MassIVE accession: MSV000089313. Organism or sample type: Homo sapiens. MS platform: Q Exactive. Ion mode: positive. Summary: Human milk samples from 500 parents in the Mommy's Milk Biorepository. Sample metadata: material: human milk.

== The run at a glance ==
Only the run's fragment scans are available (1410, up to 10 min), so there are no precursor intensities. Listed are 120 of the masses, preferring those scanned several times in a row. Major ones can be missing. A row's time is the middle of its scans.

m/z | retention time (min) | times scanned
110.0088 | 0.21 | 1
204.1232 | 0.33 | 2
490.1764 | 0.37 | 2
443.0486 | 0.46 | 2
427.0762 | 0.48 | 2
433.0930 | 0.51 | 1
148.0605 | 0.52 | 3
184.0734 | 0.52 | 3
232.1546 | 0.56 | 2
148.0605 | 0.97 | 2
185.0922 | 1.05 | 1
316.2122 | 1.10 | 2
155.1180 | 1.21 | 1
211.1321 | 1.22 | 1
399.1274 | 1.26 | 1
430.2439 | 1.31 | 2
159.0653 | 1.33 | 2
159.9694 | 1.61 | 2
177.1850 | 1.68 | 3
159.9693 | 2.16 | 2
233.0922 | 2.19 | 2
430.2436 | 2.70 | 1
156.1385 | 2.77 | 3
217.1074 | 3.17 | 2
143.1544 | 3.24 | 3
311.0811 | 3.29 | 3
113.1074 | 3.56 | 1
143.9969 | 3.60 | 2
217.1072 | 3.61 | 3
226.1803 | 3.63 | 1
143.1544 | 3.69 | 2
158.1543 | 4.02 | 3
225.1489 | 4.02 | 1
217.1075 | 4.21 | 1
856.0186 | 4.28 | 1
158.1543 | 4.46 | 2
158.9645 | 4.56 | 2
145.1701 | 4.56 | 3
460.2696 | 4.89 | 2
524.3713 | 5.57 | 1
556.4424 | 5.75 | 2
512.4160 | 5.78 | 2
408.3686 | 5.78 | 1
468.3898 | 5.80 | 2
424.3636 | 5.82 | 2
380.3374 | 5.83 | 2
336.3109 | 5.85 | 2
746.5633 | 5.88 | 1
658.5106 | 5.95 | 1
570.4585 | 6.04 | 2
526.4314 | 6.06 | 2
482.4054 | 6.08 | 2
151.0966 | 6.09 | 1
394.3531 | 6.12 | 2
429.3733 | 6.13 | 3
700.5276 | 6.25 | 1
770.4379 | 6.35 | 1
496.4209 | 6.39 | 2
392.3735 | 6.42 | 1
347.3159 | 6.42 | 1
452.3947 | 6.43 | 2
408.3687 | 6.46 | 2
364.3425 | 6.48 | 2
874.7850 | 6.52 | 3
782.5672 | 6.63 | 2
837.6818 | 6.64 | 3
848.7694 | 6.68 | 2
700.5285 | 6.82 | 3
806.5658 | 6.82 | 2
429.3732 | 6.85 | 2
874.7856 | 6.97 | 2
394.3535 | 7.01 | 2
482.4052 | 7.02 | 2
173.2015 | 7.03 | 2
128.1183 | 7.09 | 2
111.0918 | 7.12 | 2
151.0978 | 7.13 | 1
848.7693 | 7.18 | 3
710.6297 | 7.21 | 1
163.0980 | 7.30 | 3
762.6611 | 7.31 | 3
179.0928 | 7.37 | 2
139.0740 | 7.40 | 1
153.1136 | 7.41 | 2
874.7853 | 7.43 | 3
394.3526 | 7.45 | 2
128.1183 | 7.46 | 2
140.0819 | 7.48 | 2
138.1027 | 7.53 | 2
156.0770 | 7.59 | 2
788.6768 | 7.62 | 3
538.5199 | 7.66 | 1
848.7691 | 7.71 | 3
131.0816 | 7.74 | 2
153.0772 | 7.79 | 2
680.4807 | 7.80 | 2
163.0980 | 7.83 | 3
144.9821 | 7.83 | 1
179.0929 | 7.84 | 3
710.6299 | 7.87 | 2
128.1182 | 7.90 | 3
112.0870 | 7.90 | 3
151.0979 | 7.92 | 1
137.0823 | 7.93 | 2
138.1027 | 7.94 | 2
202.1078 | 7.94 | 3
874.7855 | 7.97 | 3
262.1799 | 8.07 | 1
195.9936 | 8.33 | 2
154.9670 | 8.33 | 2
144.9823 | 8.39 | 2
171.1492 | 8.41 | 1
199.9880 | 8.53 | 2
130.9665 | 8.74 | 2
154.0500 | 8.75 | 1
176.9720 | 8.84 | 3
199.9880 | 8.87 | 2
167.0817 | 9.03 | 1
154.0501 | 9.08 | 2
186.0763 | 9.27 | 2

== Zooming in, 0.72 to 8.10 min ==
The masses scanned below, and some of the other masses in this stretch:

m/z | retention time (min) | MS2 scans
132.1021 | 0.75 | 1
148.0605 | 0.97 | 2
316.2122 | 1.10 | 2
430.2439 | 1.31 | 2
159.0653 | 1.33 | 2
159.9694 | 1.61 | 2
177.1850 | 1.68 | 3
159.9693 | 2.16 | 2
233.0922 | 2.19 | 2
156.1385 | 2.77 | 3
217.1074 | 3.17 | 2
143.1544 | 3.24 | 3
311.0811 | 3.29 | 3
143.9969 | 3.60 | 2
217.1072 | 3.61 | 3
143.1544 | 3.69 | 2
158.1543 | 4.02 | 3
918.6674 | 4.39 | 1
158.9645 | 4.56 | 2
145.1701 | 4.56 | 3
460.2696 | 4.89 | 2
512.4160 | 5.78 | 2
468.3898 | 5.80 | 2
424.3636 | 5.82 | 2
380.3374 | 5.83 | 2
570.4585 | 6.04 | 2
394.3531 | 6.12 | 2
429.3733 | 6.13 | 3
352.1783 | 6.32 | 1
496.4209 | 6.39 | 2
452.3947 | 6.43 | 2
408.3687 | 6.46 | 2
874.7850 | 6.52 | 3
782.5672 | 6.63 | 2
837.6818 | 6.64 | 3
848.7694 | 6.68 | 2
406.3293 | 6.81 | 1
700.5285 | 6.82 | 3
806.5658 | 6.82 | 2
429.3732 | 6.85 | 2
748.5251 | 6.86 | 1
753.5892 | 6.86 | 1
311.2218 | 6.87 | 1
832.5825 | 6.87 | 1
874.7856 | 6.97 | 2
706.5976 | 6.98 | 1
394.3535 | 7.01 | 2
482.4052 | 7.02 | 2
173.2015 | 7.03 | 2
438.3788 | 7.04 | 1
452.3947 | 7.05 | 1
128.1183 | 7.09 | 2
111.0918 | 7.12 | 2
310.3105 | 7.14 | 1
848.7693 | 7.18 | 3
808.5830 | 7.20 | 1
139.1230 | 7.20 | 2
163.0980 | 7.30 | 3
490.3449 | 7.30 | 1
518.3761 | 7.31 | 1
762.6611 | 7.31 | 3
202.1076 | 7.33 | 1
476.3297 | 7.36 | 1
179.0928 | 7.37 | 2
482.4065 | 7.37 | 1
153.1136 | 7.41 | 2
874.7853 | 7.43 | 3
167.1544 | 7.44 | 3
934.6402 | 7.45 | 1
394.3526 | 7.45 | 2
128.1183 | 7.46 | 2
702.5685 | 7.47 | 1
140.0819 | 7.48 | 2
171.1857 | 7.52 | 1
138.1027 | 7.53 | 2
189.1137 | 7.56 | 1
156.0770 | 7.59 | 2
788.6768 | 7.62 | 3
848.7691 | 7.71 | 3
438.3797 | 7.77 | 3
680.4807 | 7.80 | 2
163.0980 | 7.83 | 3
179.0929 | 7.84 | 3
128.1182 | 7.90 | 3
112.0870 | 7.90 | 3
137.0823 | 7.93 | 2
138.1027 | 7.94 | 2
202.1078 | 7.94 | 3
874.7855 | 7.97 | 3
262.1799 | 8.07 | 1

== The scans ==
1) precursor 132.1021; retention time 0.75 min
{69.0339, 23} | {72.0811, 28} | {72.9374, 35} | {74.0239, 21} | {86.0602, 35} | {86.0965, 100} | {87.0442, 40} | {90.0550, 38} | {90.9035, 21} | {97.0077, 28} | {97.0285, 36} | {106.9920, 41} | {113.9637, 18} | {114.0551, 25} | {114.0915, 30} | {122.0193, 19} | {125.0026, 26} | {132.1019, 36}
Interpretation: C6H14NO2+; most likely C6H13NO2 as [M+H]+. No structure assigned.
Peak assignments: 69.0339: C4H5O+; 72.0811: C4H10N+ loss of C2H4O2; 74.0239: C2H4NO2+ loss of C4H10; 86.0602: C4H8NO+ loss of C2H6O; 86.0965: C5H12N+ loss of CH2O2; 87.0442: C4H7O2+ loss of C2H7N; 90.0550: C3H8NO2+ loss of C3H6; 114.0915: C6H12NO+ loss of H2O; 132.1019: C6H14NO2+ (precursor)

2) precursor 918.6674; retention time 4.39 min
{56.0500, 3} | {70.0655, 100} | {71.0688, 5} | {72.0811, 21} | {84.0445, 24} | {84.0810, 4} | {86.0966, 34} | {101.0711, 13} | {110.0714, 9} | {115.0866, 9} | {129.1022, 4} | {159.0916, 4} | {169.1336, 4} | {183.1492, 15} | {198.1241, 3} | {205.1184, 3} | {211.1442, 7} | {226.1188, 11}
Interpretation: Fragments with one fitting formula: 115.0866 C5H11N2O+, 110.0714 C5H8N3+, 101.0711 C4H9N2O+, 86.0966 C5H12N+, 84.0445 C4H6NO+, 72.0811 C4H10N+, 70.0655 C4H8N+. Formula: undetermined. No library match.

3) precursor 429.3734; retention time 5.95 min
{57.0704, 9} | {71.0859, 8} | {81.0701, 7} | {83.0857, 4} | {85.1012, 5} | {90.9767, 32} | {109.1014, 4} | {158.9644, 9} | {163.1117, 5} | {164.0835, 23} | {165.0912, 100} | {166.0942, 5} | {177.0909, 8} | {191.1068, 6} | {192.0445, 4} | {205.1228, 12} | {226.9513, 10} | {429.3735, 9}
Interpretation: C29H49O2+; most likely C29H48O2 as [M+H]+. No structure assigned.
Peak assignments: 57.0704: C4H9+; 71.0859: C5H11+; 81.0701: C6H9+; 83.0857: C6H11+; 85.1012: C6H13+; 163.1117: C11H15O+; 164.0835: C10H12O2+•; 165.0912: C10H13O2+; 177.0909: C11H13O2+; 191.1068: C12H15O2+; 205.1228: C13H17O2+; 429.3735: C29H49O2+ (precursor)
Chance of each structure: Cc1c(C)c2c(c(C)c1O)CCC(C)(C=CCC(C)CCCC(C)CCCC(C)C)O2 as [M+H]+: 13%; Cc1c(C)c2c(c(C)c1O)CCC(C)(CCCC(C)CCCC(C)CCCC(C)(C)O)O2 as [M+H-H2O]+: 7%; 13-hydroxy-alpha-tocopherol, Cc1c(C)c2c(c(C)c1O)CCC(C)(CCCC(C)CCCC(C)CCCC(C)CO)O2 as [M+H-H2O]+: 4%; other: 76%

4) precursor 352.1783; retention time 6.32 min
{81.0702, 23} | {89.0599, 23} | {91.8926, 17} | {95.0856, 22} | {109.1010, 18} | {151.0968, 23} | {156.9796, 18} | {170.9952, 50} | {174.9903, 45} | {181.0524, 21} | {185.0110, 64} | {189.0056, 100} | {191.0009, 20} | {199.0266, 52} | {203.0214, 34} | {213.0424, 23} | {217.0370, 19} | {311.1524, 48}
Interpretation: Fragments with one fitting formula: 151.0968 C6H15O4+, 109.1010 C8H13+, 95.0856 C7H11+, 89.0599 C4H9O2+, 81.0702 C6H9+. Formula: undetermined. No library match.

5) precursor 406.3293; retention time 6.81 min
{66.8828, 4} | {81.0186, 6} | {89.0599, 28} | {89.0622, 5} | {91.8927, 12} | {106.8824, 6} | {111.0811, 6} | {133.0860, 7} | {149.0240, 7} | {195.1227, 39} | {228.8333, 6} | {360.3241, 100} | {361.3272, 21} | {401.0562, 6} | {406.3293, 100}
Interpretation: C23H45NNaO3+; most likely C23H45NO3 as [M+Na]+. No structure assigned. This ion alone may not settle the call.
Peak assignments: 111.0811: C7H11O+; 360.3241: C22H43NNaO+ loss of CH2O2; 406.3293: C23H45NNaO3+ (precursor)

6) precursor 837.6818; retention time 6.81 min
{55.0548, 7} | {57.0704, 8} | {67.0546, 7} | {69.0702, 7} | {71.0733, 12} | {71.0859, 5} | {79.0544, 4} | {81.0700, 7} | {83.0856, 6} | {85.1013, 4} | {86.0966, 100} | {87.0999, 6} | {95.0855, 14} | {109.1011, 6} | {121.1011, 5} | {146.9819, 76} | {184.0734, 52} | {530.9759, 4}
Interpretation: Fragments with one fitting formula: 109.1011 C8H13+, 95.0855 C7H11+, 86.0966 C5H12N+, 83.0856 C6H11+, 81.0700 C6H9+, 71.0859 C5H11+, 69.0702 C5H9+, 67.0546 C5H7+, 57.0704 C4H9+. Formula: undetermined. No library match.

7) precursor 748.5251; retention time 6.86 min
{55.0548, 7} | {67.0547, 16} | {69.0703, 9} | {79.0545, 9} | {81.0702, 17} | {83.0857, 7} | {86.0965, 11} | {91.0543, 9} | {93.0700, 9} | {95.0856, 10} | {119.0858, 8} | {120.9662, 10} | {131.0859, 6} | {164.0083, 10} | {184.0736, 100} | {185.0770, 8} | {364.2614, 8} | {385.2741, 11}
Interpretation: Tentative composition C41H76NNaO7P+. Class: Glycerophospholipids. This ion alone may not settle the call.
Peak assignments: 55.0548: C4H7+; 67.0547: C5H7+; 69.0703: C5H9+; 79.0545: C6H7+; 81.0702: C6H9+; 83.0857: C6H11+; 86.0965: C5H12N+; 91.0543: C7H7+; 93.0700: C7H9+; 95.0856: C7H11+; 119.0858: C9H11+; 131.0859: C10H11+; 164.0083: C2H8NNaO4P+; 385.2741: C25H37O3+

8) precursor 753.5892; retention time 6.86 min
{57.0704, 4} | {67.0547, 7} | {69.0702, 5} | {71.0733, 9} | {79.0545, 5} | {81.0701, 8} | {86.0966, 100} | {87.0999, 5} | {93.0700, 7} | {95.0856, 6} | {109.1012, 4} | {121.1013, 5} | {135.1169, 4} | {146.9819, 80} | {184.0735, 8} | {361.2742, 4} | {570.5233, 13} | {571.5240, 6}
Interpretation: Tentatively the lipid SM 36:1;O2 (C41H83N2O6P, [M+Na]+).
Peak assignments: 57.0704: C4H9+; 67.0547: C5H7+; 69.0702: C5H9+; 79.0545: C6H7+; 81.0701: C6H9+; 86.0966: C5H12N+; 93.0700: C7H9+; 95.0856: C7H11+; 121.1013: C9H13+; 146.9819: C2H5NaO4P+; 570.5233: C36H69NNaO2+

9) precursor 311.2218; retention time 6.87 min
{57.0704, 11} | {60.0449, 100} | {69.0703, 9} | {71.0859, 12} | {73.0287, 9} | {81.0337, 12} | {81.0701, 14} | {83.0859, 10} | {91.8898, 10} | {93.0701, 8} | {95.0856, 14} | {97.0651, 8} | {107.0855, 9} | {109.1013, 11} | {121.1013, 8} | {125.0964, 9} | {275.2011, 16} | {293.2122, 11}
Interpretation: Composition C18H31O4+; not identified further. Much of the strong signal is not assigned to this ion.

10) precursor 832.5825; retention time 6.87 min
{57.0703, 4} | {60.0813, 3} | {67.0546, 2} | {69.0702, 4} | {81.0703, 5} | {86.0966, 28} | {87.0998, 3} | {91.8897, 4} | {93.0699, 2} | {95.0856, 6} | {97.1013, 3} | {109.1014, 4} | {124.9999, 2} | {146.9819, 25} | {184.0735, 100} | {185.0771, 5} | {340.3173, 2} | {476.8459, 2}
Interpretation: Tentative composition C46H84NNaO8P+. Class: Glycerophospholipids.
Peak assignments: 81.0703: C6H9+; 86.0966: C5H12N+; 95.0856: C7H11+; 109.1014: C8H13+; 146.9819: C2H5NaO4P+

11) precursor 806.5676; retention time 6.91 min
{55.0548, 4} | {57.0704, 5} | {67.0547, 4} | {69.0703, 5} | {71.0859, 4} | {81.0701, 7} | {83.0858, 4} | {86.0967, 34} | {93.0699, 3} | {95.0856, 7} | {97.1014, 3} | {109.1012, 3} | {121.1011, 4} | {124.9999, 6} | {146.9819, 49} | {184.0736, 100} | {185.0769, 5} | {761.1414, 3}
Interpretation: Tentative composition C44H82NNaO8P+. Class: Glycerophospholipids.
Peak assignments: 55.0548: C4H7+; 57.0704: C4H9+; 69.0703: C5H9+; 81.0701: C6H9+; 86.0967: C5H12N+; 95.0856: C7H11+; 146.9819: C2H5NaO4P+

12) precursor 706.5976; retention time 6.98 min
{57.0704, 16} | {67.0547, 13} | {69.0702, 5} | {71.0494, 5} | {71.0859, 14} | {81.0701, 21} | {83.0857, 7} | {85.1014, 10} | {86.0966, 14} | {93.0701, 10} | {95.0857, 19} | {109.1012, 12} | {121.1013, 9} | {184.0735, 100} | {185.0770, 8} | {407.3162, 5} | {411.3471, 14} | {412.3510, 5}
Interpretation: Fragments with one fitting formula: 121.1013 C9H13+, 109.1012 C8H13+, 95.0857 C7H11+, 93.0701 C7H9+, 86.0966 C5H12N+, 85.1014 C6H13+, 83.0857 C6H11+, 81.0701 C6H9+, 71.0859 C5H11+, 71.0494 C4H7O+, 67.0547 C5H7+, 57.0704 C4H9+. Formula: undetermined. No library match.

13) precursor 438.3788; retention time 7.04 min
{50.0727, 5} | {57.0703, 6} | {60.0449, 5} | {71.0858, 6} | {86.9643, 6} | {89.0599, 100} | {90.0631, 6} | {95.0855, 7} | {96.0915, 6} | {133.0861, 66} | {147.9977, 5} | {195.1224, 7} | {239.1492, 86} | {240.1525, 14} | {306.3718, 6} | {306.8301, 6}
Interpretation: C23H52NO6+; most likely C23H48O6 as [M+NH4]+. No structure assigned. Class: Organooxygen compounds.
Peak assignments: 57.0703: C4H9+; 71.0858: C5H11+; 95.0855: C7H11+; 195.1224: C8H19O5+; 239.1492: C10H23O6+
Chance of each structure for C23H48O6 [M+NH4]+: 2-[2-[2-[2-(2-tridecoxyethoxy)ethoxy]ethoxy]ethoxy]ethanol, CCCCCCCCCCCCCOCCOCCOCCOCCOCCO: 13%; CCCCCCCCCCCC(C)OCCOCCOCCOCCOCCO (in silico): 8%; CCCCCCCC(CCCCC)OCCOCCOCCOCCOCCO: 3%; other: 76%

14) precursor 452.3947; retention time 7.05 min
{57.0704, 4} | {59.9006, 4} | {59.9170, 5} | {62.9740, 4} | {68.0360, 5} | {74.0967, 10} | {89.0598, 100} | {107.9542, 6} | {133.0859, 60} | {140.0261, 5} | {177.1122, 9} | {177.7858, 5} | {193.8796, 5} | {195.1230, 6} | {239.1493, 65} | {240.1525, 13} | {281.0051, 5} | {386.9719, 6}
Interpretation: [M+NH4]+ of C24H50O6; probably CCCCCCCCCCCCCCOCCOCCOCCOCCOCCO or a near isomer. Class: Organooxygen compounds.
Peak assignments: 57.0704: C4H9+; 195.1230: C8H19O5+; 239.1493: C10H23O6+

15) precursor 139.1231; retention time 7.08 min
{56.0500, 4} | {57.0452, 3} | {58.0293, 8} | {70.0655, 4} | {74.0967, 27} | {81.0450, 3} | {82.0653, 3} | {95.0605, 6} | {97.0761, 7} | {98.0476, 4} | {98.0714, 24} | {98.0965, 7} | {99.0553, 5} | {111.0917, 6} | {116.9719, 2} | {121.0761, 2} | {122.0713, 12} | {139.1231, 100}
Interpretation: Tentative composition C8H15N2+. A better scan would help confirm this.
Peak assignments: 56.0500: C3H6N+ loss of C5H9N; 57.0452: C2H5N2+ loss of C6H10; 70.0655: C4H8N+ loss of C4H7N; 74.0967: C4H12N+ loss of C4H3N; 81.0450: C4H5N2+ loss of C4H10; 82.0653: C5H8N+ loss of C3H7N; 95.0605: C5H7N2+ loss of C3H8; 97.0761: C5H9N2+ loss of C3H6; 98.0965: C6H12N+ loss of C2H3N; 111.0917: C6H11N2+ loss of C2H4; 139.1231: C8H15N2+ (precursor)

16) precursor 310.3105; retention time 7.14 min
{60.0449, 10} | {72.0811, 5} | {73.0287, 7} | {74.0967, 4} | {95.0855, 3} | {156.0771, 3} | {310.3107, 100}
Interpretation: Tentative composition C20H40NO+.
Peak assignments: 60.0449: C2H6NO+; 72.0811: C4H10N+; 74.0967: C4H12N+; 95.0855: C7H11+; 310.3107: C20H40NO+ (precursor)

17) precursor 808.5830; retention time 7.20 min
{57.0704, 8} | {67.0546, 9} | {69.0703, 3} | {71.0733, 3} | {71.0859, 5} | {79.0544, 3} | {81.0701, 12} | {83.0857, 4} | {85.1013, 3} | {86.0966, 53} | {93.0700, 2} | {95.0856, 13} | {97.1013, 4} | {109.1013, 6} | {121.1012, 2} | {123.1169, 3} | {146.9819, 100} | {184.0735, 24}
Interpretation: Tentative composition C44H84NNaO8P+.
Peak assignments: 57.0704: C4H9+; 67.0546: C5H7+; 71.0859: C5H11+; 81.0701: C6H9+; 83.0857: C6H11+; 86.0966: C5H12N+; 95.0856: C7H11+; 109.1013: C8H13+; 146.9819: C2H5NaO4P+

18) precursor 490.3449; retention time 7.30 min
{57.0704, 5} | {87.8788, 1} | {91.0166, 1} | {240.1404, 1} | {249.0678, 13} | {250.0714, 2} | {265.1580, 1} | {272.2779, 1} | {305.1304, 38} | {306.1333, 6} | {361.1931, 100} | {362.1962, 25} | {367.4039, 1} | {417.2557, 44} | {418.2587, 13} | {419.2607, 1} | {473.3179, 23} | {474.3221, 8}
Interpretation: Tentative composition C29H49NO3P+. Class: Benzene and substituted derivatives. A better scan would help confirm this.
Peak assignments: 57.0704: C4H9+; 249.0678: C13H14O3P+; 305.1304: C17H22O3P+; 361.1931: C21H30O3P+; 417.2557: C25H38O3P+ loss of C4H11N; 473.3179: C29H46O3P+ loss of NH3
Chance of each structure for C29H45O3P [M+NH4]+: bis(2,4-ditert-butylphenyl) methyl phosphite, COP(Oc1ccc(C(C)(C)C)cc1C(C)(C)C)Oc1ccc(C(C)(C)C)cc1C(C)(C)C: 29%; CC(C)(C)c1ccc(OP(C)(=O)Oc2ccc(C(C)(C)C)cc2C(C)(C)C)c(C(C)(C)C)c1: 8%; other: 63%

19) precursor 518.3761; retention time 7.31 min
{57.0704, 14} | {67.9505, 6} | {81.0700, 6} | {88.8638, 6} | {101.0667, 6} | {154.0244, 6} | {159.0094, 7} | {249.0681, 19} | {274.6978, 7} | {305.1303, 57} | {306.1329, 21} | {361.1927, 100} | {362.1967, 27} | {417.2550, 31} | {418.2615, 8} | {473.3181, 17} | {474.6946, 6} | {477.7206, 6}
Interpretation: Losses from the precursor: C2H7N to 473.3181. Fragments with one fitting formula: 81.0700 C6H9+, 57.0704 C4H9+. Tentative formulas, best first: C31H53NO3P+, score 0.18. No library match.

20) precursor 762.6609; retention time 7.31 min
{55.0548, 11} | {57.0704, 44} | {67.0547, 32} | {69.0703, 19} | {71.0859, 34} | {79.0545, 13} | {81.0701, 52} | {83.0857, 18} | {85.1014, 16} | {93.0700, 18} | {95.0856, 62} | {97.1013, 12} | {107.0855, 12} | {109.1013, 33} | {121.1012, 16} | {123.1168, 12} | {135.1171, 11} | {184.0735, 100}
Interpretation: Fragments with one fitting formula: 135.1171 C10H15+, 123.1168 C9H15+, 121.1012 C9H13+, 109.1013 C8H13+, 107.0855 C8H11+, 97.1013 C7H13+, 95.0856 C7H11+, 93.0700 C7H9+, 85.1014 C6H13+, 83.0857 C6H11+, 81.0701 C6H9+, 79.0545 C6H7+, 71.0859 C5H11+, 69.0703 C5H9+, 67.0547 C5H7+. Formula: undetermined. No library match.

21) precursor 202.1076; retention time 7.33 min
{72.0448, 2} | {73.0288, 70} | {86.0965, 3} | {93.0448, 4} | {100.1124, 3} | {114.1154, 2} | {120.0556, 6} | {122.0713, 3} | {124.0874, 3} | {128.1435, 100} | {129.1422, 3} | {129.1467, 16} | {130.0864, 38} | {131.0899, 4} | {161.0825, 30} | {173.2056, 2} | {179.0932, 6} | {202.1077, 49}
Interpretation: Composition C9H16NO4+; not identified further.

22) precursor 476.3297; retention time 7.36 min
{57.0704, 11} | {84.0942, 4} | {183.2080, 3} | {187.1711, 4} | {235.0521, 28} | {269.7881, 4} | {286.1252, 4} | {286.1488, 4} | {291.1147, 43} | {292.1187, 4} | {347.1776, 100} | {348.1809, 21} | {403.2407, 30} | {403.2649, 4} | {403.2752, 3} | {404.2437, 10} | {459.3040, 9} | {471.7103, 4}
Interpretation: [M+NH4]+ of C28H43O3P; best candidate, uncertain: bis(2,4-ditert-butylphenyl) hydrogen phosphite, CC(C)(C)c1ccc(OP(O)Oc2ccc(C(C)(C)C)cc2C(C)(C)C)c(C(C)(C)C)c1. Class: Benzene and substituted derivatives.
Peak assignments: 57.0704: C4H9+; 235.0521: C12H12O3P+; 291.1147: C16H20O3P+; 347.1776: C20H28O3P+; 403.2407: C24H36O3P+ loss of C4H11N; 459.3040: C28H44O3P+ loss of NH3
Chance of each structure for C28H43O3P [M+NH4]+: bis(2,4-ditert-butylphenyl) hydrogen phosphite, CC(C)(C)c1ccc(OP(O)Oc2ccc(C(C)(C)C)cc2C(C)(C)C)c(C(C)(C)C)c1: 58%; other: 42%

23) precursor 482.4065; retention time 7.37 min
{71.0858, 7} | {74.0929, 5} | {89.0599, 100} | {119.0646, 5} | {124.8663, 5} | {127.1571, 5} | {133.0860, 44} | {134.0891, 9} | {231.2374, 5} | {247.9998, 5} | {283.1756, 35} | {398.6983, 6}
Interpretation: C25H56NO7+; most likely C25H52O7 as [M+NH4]+. No structure assigned. Class: Organooxygen compounds.
Peak assignments: 71.0858: C5H11+; 283.1756: C12H27O7+
Chance of each structure for C25H52O7 [M+NH4]+: CCCCCCCCCCCCCOCCOCCOCCOCCOCCOCCO: 28%; CCCCCCCCCCCC(C)OCCOCCOCCOCCOCCOCCO (in silico): 6%; other: 66%

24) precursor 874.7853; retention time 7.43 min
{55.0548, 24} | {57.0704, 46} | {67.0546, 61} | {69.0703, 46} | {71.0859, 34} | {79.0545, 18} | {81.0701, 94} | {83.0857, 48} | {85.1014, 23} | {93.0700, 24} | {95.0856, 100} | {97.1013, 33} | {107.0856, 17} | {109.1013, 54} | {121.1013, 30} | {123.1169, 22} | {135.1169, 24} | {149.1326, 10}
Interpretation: Tentative composition C55H104NO6+.
Peak assignments: 55.0548: C4H7+; 57.0704: C4H9+; 67.0546: C5H7+; 69.0703: C5H9+; 71.0859: C5H11+; 79.0545: C6H7+; 81.0701: C6H9+; 83.0857: C6H11+; 85.1014: C6H13+; 93.0700: C7H9+; 95.0856: C7H11+; 97.1013: C7H13+; 107.0856: C8H11+; 109.1013: C8H13+; 121.1013: C9H13+; 123.1169: C9H15+; 135.1169: C10H15+; 149.1326: C11H17+

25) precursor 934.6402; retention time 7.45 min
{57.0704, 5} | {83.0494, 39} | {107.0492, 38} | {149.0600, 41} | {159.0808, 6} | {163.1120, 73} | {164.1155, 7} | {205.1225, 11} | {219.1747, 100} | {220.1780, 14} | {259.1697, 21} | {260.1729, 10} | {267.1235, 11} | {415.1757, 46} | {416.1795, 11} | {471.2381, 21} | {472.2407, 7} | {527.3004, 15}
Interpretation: [M+NH4]+ of C56H84O10; best candidate, uncertain: CC(C)(C)c1cc(CCC(=O)OCC(CO)(COC(=O)CCc2cc(C(C)(C)C)c(O)c(C(C)(C)C)c2)COC(=O)CCc2cc(C(C)(C)C)c(O)c(C(C)(C)C)c2)cc(C(C)(C)C)c1O. Class: Benzene and substituted derivatives.
Peak assignments: 57.0704: C4H9+; 83.0494: C5H7O+; 107.0492: C7H7O+; 149.0600: C9H9O2+; 159.0808: C11H11O+; 163.1120: C11H15O+; 205.1225: C13H17O2+; 219.1747: C15H23O+; 259.1697: C17H23O2+; 267.1235: C14H19O5+; 415.1757: C23H27O7+; 471.2381: C27H35O7+; 527.3004: C31H43O7+
Chance of each structure for C56H84O10 [M+NH4]+: CC(C)(C)c1cc(CCC(=O)OCC(CO)(COC(=O)CCc2cc(C(C)(C)C)c(O)c(C(C)(C)C)c2)COC(=O)CCc2cc(C(C)(C)C)c(O)c(C(C)(C)C)c2)cc(C(C)(C)C)c1O: 68%; other: 32%

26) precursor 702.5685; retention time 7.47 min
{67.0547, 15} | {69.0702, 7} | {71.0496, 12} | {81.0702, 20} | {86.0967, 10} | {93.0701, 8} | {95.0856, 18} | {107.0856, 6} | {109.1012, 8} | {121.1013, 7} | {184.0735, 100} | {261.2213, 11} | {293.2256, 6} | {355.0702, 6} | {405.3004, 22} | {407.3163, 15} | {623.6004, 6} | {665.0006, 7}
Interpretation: Fragments with one fitting formula: 121.1013 C9H13+, 109.1012 C8H13+, 107.0856 C8H11+, 95.0856 C7H11+, 93.0701 C7H9+, 86.0967 C5H12N+, 81.0702 C6H9+, 71.0496 C4H7O+, 69.0702 C5H9+, 67.0547 C5H7+. Formula: undetermined. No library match.

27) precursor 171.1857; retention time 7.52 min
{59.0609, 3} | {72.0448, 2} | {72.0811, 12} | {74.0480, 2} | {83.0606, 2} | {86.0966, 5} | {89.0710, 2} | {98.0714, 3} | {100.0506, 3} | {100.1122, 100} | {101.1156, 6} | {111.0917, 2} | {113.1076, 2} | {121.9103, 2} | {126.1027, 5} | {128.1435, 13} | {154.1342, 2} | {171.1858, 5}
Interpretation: C10H23N2+; most likely C10H22N2 as [M+H]+. No structure assigned.
Peak assignments: 72.0811: C4H10N+ loss of C6H13N; 86.0966: C5H12N+ loss of C5H11N; 100.1122: C6H14N+ loss of C4H9N; 128.1435: C8H18N+ loss of C2H5N; 171.1858: C10H23N2+ (precursor)

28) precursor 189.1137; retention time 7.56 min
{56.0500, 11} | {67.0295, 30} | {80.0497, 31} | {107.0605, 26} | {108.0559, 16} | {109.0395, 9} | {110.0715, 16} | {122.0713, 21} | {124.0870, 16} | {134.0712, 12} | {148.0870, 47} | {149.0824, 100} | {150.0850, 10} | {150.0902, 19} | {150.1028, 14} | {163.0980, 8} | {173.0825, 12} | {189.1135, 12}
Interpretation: Tentative composition C10H13N4+. This spectrum alone may not be enough to confirm it.
Peak assignments: 56.0500: C3H6N+; 67.0295: C3H3N2+; 80.0497: C5H6N+; 107.0605: C6H7N2+ loss of C4H6N2; 108.0559: C5H6N3+ loss of C5H7N; 110.0715: C5H8N3+ loss of C5H5N; 122.0713: C6H8N3+ loss of C4H5N; 124.0870: C6H10N3+ loss of C4H3N; 134.0712: C7H8N3+ loss of C3H5N; 148.0870: C8H10N3+ loss of C2H3N; 149.0824: C7H9N4+ loss of C3H4; 150.0902: C7H10N4+•; 150.1028: C8H12N3+ loss of C2HN; 163.0980: C8H11N4+ loss of C2H2; 173.0825: C9H9N4+ loss of CH4; 189.1135: C10H13N4+ (precursor)

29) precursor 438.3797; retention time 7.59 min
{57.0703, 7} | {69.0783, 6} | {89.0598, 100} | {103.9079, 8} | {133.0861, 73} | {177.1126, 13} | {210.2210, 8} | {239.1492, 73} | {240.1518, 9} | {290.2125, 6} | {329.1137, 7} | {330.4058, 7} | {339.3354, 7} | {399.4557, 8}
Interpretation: C23H52NO6+; most likely C23H48O6 as [M+NH4]+. No structure assigned. Class: Organooxygen compounds.
Peak assignments: 57.0703: C4H9+; 210.2210: C14H28N+; 239.1492: C10H23O6+
Chance of each structure for C23H48O6 [M+NH4]+: 2-[2-[2-[2-(2-tridecoxyethoxy)ethoxy]ethoxy]ethoxy]ethanol, CCCCCCCCCCCCCOCCOCCOCCOCCOCCO: 13%; CCCCCCCCCCCC(C)OCCOCCOCCOCCOCCO (in silico): 8%; CCCCCCCC(CCCCC)OCCOCCOCCOCCOCCO: 3%; other: 76%

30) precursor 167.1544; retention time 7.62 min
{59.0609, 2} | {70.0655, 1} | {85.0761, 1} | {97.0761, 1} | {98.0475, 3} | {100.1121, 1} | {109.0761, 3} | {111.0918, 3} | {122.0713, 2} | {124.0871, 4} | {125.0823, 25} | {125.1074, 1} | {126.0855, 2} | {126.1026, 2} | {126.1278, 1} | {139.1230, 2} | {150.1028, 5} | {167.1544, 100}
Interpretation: Tentative composition C10H19N2+. This ion alone may not settle the call.

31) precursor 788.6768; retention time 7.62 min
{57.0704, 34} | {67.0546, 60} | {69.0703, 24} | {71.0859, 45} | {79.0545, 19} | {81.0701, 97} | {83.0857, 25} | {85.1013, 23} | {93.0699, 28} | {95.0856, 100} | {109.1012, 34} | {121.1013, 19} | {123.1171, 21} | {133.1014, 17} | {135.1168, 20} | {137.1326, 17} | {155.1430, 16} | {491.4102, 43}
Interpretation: Tentative composition C47H91NNaO6+. This ion alone may not settle the call.
Peak assignments: 57.0704: C4H9+; 67.0546: C5H7+; 69.0703: C5H9+; 71.0859: C5H11+; 79.0545: C6H7+; 81.0701: C6H9+; 83.0857: C6H11+; 85.1013: C6H13+; 93.0699: C7H9+; 95.0856: C7H11+; 109.1012: C8H13+; 121.1013: C9H13+; 123.1171: C9H15+; 133.1014: C10H13+; 135.1168: C10H15+; 137.1326: C10H17+; 155.1430: C10H19O+; 491.4102: C31H55O4+

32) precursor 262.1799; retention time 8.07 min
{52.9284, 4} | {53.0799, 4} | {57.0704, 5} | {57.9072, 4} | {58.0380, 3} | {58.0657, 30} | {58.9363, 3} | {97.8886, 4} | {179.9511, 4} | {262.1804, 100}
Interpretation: Composition C16H24NO2+; not identified further. A better scan would help confirm this.
Peak assignments: 57.0704: C4H9+; 58.0657: C3H8N+; 262.1804: C16H24NO2+ (precursor)

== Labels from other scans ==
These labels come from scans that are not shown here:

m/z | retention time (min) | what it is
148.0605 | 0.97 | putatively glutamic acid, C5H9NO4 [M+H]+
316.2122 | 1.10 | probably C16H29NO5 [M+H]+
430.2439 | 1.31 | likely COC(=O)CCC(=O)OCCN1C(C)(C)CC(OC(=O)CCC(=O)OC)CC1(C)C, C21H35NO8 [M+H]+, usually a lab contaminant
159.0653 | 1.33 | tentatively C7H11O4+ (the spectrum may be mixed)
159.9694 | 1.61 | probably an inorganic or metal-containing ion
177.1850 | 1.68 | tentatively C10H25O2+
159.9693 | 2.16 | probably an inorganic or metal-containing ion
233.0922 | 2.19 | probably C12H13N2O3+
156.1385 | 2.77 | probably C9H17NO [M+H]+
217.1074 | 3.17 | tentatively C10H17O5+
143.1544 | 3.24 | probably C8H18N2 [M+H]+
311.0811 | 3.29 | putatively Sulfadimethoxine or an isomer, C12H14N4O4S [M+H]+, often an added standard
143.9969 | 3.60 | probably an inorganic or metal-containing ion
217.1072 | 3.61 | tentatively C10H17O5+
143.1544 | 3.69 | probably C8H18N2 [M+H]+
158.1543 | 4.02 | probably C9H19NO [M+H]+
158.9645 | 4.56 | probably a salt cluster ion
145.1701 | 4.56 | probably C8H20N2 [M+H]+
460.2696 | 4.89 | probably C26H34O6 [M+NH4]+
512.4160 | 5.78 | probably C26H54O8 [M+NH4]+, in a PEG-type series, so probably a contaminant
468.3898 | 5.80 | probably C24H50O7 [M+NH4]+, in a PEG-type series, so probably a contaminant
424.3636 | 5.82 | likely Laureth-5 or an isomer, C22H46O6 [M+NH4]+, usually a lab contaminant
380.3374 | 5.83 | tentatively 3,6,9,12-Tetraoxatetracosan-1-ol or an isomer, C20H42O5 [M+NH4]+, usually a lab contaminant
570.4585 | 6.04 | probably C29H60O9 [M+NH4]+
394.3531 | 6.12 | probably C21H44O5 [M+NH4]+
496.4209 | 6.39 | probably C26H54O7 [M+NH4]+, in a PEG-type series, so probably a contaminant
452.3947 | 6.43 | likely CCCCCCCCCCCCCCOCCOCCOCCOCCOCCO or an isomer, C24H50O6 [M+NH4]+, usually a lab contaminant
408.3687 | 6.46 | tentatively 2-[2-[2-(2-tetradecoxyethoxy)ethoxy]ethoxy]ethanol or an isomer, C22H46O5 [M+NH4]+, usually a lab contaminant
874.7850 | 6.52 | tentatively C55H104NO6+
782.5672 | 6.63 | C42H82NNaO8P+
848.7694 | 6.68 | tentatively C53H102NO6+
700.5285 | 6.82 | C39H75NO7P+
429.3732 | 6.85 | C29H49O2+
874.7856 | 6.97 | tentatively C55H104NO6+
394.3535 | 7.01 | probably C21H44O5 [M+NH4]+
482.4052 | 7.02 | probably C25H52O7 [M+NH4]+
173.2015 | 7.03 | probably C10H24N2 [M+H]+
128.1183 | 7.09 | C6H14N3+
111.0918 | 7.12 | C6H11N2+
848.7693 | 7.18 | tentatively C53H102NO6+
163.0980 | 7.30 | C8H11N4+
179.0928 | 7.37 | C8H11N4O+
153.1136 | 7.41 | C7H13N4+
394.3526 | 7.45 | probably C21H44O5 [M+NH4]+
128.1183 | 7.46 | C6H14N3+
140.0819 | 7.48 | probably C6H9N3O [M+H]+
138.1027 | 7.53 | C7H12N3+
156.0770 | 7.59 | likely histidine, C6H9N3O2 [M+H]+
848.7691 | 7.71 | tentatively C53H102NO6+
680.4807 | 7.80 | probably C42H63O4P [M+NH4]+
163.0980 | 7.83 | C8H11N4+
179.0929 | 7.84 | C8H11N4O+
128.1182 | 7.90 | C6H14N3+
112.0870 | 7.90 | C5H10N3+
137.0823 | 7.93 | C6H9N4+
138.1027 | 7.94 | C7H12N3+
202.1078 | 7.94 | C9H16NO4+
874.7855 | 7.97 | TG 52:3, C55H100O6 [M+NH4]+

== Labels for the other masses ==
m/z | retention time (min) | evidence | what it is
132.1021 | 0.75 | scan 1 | probably C6H13NO2 [M+H]+
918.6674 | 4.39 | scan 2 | no label
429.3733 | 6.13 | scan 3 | probably C29H48O2 [M+H]+
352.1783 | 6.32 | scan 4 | no label
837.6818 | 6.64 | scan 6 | no label
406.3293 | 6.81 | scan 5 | probably C23H45NO3 [M+Na]+
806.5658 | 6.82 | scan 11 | tentatively C44H82NNaO8P+
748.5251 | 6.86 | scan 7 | tentatively C41H76NNaO7P+
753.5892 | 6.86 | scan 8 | tentatively SM 36:1;O2, C41H83N2O6P [M+Na]+
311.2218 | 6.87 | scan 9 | probably C18H31O4+ (the spectrum may be mixed)
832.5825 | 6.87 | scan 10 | tentatively C46H84NNaO8P+
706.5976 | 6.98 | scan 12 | no label
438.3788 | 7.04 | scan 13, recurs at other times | probably C23H48O6 [M+NH4]+ (perhaps background, or a peak's tail)
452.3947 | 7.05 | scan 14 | likely CCCCCCCCCCCCCCOCCOCCOCCOCCOCCO or an isomer, C24H50O6 [M+NH4]+, usually a lab contaminant
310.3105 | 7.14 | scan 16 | tentatively C20H40NO+
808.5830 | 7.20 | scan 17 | tentatively C44H84NNaO8P+
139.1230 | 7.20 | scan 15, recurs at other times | tentatively C8H15N2+ (perhaps background, or a peak's tail)
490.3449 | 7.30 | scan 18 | tentatively C29H49NO3P+
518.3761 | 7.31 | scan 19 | no label
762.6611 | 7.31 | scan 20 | no label
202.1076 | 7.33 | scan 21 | probably C9H16NO4+
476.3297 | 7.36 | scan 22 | tentatively bis(2,4-ditert-butylphenyl) hydrogen phosphite, C28H43O3P [M+NH4]+, usually a lab contaminant
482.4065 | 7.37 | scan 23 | probably C25H52O7 [M+NH4]+
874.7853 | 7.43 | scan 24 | tentatively C55H104NO6+
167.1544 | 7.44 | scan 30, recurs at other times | tentatively C10H19N2+ (perhaps background, or a peak's tail)
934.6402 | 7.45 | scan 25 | tentatively CC(C)(C)c1cc(CCC(=O)OCC(CO)(COC(=O)CCc2cc(C(C)(C)C)c(O)c(C(C)(C)C)c2)COC(=O)CCc2cc(C(C)(C)C)c(O)c(C(C)(C)C)c2)cc(C(C)(C)C)c1O, C56H84O10 [M+NH4]+, usually a lab contaminant
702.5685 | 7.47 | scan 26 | no label
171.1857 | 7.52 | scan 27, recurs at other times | probably C10H22N2 [M+H]+ (perhaps background, or a peak's tail)
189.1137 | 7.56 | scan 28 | tentatively C10H13N4+
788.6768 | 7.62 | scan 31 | tentatively C47H91NNaO6+
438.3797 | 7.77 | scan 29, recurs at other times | probably C23H48O6 [M+NH4]+ (perhaps background, or a peak's tail)
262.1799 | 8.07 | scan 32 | probably C16H24NO2+